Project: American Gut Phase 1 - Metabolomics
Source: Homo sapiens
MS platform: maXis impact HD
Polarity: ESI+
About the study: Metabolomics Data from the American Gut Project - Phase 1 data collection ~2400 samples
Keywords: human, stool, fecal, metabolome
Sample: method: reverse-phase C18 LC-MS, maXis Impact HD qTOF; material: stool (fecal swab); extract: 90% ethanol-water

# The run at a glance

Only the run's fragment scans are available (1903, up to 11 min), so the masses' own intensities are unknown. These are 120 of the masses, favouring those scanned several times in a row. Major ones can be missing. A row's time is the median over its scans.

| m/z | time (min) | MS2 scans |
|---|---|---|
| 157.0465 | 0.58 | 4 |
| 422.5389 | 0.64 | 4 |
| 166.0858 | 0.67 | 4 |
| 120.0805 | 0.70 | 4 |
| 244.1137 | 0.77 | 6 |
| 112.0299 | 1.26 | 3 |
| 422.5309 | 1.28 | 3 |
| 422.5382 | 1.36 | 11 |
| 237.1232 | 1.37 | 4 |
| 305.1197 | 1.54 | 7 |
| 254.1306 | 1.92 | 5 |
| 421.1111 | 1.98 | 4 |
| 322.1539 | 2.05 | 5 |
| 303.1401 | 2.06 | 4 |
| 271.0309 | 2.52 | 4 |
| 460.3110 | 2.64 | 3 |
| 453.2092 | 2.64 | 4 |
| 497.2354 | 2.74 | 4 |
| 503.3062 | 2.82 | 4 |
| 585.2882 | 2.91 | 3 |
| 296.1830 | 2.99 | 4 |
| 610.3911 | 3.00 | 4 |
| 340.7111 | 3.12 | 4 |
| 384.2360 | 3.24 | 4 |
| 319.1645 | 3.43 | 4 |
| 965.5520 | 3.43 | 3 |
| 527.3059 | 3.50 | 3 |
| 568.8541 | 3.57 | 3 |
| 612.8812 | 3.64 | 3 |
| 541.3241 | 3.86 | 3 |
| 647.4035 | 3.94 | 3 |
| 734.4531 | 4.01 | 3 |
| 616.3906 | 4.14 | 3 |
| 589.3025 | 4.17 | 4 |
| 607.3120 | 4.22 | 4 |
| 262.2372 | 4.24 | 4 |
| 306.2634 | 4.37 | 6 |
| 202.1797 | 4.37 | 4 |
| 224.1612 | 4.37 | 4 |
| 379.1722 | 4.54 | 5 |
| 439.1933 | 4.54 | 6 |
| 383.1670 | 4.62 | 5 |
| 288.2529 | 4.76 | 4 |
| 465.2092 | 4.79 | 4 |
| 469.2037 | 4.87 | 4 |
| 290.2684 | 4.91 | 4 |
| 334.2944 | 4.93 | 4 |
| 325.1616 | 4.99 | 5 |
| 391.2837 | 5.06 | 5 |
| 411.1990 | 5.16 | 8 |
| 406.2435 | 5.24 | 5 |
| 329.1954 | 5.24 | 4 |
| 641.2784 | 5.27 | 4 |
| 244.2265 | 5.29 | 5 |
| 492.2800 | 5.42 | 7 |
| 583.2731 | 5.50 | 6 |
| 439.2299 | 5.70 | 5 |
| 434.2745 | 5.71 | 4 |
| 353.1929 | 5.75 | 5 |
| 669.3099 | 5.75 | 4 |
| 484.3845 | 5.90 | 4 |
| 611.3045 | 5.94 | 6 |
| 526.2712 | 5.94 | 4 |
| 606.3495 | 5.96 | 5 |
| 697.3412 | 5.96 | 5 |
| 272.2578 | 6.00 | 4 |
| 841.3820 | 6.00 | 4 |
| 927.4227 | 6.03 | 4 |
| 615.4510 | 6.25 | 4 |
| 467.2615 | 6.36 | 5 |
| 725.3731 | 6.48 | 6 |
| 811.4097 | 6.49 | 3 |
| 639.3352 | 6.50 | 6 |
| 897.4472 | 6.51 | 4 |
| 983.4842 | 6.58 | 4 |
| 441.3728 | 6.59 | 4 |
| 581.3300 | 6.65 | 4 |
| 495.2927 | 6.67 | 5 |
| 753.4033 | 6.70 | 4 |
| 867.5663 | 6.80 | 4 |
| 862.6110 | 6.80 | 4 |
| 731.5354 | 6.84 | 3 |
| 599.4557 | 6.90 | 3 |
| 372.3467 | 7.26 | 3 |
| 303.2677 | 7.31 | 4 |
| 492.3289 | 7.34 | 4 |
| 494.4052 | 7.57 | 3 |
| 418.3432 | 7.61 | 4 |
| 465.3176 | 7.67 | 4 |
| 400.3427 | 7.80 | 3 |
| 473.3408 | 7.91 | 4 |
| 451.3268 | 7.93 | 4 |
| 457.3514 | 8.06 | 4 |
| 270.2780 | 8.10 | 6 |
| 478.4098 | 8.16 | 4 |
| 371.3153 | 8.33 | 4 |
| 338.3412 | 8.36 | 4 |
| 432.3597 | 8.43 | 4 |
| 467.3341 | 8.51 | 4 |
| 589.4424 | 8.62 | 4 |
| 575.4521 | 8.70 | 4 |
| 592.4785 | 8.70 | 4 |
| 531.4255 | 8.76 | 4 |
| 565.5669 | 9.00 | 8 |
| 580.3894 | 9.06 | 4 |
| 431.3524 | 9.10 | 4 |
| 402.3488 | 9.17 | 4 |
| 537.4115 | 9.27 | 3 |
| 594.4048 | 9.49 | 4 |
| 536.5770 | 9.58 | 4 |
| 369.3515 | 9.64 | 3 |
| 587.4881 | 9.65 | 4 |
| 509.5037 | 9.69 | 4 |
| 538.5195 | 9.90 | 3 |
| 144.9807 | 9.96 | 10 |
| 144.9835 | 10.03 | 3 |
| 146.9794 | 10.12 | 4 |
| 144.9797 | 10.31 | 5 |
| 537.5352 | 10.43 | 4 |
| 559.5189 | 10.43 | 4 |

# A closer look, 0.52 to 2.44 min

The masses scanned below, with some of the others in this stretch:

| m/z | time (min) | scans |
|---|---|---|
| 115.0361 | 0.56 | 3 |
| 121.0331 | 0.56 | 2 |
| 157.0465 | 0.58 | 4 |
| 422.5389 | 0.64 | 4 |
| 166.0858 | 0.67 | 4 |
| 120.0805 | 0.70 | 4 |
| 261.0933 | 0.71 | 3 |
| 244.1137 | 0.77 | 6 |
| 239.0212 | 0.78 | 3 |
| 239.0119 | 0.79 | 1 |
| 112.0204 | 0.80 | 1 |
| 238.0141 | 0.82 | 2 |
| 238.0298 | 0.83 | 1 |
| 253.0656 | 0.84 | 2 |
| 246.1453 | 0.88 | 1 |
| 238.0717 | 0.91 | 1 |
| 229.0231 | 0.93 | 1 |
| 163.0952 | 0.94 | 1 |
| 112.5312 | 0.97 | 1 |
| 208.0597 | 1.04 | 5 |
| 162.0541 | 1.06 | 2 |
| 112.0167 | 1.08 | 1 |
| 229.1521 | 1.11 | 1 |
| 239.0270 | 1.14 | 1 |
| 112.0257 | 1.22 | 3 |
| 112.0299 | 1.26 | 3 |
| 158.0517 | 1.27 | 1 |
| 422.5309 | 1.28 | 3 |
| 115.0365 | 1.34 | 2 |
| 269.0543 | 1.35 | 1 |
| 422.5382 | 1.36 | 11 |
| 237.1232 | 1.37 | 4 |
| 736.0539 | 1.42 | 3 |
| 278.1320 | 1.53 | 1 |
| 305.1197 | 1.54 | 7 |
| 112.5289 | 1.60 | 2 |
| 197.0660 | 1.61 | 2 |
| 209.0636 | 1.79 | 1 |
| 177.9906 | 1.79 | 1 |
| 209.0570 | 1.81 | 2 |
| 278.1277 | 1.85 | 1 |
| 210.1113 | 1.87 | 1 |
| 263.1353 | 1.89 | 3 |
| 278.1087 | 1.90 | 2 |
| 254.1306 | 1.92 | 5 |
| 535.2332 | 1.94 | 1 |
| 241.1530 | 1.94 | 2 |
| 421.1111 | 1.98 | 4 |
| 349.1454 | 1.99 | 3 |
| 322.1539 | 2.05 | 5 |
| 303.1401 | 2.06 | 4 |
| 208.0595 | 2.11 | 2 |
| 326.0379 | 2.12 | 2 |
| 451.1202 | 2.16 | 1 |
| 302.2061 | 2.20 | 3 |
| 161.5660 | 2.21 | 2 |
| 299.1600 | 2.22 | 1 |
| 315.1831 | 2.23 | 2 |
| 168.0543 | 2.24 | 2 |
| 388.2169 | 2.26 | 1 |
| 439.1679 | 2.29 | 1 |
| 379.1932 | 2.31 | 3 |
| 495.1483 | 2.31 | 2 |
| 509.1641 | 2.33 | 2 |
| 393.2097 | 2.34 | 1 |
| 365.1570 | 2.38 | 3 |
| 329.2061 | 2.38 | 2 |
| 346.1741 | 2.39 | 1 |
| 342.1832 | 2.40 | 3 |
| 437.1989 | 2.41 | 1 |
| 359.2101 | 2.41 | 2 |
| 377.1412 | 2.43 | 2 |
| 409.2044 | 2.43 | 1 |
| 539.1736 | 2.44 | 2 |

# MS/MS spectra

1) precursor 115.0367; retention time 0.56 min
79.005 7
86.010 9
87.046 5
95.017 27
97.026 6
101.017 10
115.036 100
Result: Ion formula probably C3H8NaO3+.

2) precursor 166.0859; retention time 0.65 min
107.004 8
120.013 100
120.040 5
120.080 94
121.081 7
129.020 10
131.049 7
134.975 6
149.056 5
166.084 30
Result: Likely formula C9H11NO2 ([M+H]+, ion C9H12NO2+).

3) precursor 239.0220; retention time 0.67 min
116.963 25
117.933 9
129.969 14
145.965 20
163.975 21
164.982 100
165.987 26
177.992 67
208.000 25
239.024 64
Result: Formula: undetermined. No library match.

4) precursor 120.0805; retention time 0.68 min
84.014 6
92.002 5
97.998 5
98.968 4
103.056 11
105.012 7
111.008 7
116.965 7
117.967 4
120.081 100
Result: The ion is C8H10N+. A better scan would help confirm this.

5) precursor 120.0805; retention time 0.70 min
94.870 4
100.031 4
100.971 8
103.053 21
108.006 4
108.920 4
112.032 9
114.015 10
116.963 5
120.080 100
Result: The ion is C8H10N+. A better scan would help confirm this.

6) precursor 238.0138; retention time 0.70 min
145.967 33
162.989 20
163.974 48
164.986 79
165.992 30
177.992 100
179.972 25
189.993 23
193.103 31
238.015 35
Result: Losses from the precursor: C2H4O2 to 177.992. Formula: undetermined. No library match.

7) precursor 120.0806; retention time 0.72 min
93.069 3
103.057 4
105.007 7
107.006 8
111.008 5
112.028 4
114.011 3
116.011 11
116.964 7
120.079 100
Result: The ion is C8H10N+. A better scan would help confirm this.

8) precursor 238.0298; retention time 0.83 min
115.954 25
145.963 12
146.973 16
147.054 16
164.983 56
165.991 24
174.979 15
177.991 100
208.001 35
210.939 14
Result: Formula: undetermined. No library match.

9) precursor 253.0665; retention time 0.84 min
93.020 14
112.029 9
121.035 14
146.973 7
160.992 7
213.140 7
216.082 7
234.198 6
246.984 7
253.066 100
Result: Formula: undetermined. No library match.

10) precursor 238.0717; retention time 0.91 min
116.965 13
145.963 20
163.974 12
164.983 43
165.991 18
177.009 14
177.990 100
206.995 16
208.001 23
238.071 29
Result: Ion formula probably C11H12NO5+. A better scan would help confirm this.

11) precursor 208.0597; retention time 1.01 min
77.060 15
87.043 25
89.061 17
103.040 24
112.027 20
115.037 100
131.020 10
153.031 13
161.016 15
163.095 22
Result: The ion is C10H10NO4+. A better scan would help confirm this. Some main peaks are unassigned, so the spectrum may be mixed.

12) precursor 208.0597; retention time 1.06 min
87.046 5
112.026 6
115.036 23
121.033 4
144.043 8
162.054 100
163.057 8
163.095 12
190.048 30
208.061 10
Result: Ion formula probably C10H10NO4+. A better scan would help confirm this. Estimated probability 0.89.
Assigned peaks:
144.043: C9H6NO+ (CH2O2 + H2O lost)
162.054: C9H8NO2+ (CH2O2 lost)
208.061: C10H10NO4+ precursor

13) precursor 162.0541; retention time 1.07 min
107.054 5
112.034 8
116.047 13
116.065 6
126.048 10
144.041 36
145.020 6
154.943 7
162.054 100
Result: The ion is C9H8NO2+. A better scan would help confirm this.

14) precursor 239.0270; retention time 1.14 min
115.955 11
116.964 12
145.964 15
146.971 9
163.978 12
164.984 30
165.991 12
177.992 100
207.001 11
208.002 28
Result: Losses from the precursor: CH4O to 207.001. Formula: undetermined. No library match.

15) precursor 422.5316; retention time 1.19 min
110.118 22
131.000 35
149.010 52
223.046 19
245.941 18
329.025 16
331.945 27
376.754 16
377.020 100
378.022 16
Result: Formula: undetermined. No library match.

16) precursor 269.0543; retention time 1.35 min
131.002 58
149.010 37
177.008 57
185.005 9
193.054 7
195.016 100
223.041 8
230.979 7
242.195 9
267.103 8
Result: Reads as metal adduct ion. A better scan would help confirm this. Estimated probability 0.69.

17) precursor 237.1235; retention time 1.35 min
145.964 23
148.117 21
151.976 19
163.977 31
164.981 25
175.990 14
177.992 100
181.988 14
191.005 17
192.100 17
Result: Ion formula probably C12H17N2O3+. A better scan would help confirm this. Some main peaks are unassigned, so the spectrum may be mixed.

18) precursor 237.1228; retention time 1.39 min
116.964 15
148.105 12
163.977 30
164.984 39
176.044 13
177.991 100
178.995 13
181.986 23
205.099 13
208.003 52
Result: Ion formula probably C12H17N2O3+. A better scan would help confirm this. Some main peaks are unassigned, so the spectrum may be mixed.

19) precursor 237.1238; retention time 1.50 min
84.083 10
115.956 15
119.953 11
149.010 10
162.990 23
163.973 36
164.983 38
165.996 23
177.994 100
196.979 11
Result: Ion formula probably C12H17N2O3+. A better scan would help confirm this. Some main peaks are unassigned, so the spectrum may be mixed.

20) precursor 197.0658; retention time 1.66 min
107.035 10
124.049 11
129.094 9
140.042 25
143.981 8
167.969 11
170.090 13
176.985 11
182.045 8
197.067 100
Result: Ion formula probably C7H9N4O3+. A better scan would help confirm this.

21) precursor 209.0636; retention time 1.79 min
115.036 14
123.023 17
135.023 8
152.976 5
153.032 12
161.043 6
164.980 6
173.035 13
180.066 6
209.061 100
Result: Ion formula probably C10H10NO4+. The selected precursor is its M+1 isotope peak.

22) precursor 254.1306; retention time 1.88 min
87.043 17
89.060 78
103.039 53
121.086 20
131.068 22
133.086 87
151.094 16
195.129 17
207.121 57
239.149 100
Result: Formula: undetermined. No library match.

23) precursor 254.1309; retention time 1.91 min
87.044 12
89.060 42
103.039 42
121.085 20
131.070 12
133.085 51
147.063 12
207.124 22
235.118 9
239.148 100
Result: Formula: undetermined. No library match.

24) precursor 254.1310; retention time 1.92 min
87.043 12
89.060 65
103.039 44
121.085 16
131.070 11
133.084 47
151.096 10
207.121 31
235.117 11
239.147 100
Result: Formula: undetermined. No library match.

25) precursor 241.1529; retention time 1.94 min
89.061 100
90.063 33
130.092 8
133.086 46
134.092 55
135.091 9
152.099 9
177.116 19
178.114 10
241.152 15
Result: Ion formula probably C12H21N2O3+. A better scan would help confirm this.

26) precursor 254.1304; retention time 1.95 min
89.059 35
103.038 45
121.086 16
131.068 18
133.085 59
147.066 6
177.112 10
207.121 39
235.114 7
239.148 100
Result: Formula: undetermined. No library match.

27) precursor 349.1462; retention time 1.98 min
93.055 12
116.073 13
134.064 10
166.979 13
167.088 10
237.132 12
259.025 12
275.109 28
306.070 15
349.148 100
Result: Small ions: 93.055 C3H9O3+. Formula: undetermined. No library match.

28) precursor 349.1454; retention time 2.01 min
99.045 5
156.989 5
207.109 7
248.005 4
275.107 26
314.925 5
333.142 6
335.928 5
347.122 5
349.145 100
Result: Small ions: 99.045 C5H7O2+. Formula: undetermined. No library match.

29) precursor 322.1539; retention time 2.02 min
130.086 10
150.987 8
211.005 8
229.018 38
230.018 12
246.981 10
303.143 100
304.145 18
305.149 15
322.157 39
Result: Ion formula probably C19H20N3O2+. A better scan would help confirm this.

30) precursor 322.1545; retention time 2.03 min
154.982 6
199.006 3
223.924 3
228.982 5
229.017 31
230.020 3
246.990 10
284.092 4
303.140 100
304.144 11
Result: Ion formula probably C19H20N3O2+. A better scan would help confirm this.

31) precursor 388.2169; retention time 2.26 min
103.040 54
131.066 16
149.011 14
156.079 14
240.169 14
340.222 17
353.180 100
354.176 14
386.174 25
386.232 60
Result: Losses from the precursor: H2O + NH3 to 353.180. Small ions: 103.040 C4H7O3+. Formula: undetermined. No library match.

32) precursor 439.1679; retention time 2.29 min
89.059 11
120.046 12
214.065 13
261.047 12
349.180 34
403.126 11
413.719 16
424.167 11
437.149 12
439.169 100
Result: Small ions: 89.059 C4H9O2+. Formula: undetermined. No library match.

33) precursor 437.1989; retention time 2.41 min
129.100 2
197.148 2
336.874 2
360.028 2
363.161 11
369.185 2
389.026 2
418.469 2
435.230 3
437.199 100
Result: Formula: undetermined. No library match.

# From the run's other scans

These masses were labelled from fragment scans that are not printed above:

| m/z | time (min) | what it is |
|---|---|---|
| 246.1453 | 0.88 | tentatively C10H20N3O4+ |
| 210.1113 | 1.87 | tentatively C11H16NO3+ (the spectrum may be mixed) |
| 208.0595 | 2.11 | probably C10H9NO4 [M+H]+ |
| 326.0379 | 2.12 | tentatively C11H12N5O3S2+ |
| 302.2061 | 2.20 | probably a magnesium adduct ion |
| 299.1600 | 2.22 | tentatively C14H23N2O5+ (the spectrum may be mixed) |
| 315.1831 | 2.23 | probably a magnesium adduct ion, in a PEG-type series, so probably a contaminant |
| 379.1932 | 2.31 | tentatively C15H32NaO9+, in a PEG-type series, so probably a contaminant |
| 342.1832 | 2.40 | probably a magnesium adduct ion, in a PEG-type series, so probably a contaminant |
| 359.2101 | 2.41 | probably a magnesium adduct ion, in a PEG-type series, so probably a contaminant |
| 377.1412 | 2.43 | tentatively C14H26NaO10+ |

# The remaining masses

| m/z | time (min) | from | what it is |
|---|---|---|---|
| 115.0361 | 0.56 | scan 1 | tentatively C3H8NaO3+ |
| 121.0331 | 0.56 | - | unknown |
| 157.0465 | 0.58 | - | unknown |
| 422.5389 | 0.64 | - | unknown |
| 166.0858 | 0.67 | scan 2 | probably C9H11NO2 [M+H]+ |
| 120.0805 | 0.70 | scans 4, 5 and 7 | probably C8H10N+ |
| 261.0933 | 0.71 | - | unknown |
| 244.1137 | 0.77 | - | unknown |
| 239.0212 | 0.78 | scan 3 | unknown |
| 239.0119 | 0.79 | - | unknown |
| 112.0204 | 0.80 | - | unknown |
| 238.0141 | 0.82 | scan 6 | unknown |
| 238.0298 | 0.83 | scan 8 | unknown |
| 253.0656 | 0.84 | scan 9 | unknown |
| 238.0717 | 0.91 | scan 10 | tentatively C11H12NO5+ |
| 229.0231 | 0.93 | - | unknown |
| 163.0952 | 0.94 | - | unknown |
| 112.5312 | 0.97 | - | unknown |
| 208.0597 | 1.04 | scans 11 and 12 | probably C10H10NO4+ (the spectrum may be mixed) |
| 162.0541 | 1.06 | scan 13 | probably C9H8NO2+ |
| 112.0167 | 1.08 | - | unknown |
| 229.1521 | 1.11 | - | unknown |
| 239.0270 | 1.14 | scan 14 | unknown |
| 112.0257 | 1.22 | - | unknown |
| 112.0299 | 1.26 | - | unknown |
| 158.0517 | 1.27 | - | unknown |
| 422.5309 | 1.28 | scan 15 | unknown |
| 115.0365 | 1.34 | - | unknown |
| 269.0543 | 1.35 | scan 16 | probably a metal adduct ion |
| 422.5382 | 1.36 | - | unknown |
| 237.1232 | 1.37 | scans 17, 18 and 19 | tentatively C12H17N2O3+ (the spectrum may be mixed) |
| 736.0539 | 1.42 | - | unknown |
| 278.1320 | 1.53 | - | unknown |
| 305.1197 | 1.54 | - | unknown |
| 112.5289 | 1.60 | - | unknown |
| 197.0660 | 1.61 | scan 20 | tentatively C7H9N4O3+ |
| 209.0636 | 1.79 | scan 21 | perhaps an isotope peak of C10H10NO4+ |
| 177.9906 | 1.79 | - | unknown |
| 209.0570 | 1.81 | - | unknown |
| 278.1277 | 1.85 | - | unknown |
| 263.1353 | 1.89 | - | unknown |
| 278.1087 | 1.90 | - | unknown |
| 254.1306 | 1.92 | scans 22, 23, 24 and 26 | unknown |
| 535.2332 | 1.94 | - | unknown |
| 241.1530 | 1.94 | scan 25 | tentatively C12H21N2O3+ |
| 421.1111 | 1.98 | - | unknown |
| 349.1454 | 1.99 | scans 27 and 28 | unknown |
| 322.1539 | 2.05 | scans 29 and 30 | tentatively C19H20N3O2+ |
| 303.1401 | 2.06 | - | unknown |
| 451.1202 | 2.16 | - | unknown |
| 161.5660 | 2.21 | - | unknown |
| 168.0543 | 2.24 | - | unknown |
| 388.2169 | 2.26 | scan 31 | unknown |
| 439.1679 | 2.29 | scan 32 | unknown |
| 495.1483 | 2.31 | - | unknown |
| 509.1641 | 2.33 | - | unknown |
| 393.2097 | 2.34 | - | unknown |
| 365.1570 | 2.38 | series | probably an ethoxylated polymer, one of a series 44.026 Da apart in neutral mass |
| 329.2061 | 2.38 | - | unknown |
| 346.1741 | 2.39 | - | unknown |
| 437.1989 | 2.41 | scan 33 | unknown |
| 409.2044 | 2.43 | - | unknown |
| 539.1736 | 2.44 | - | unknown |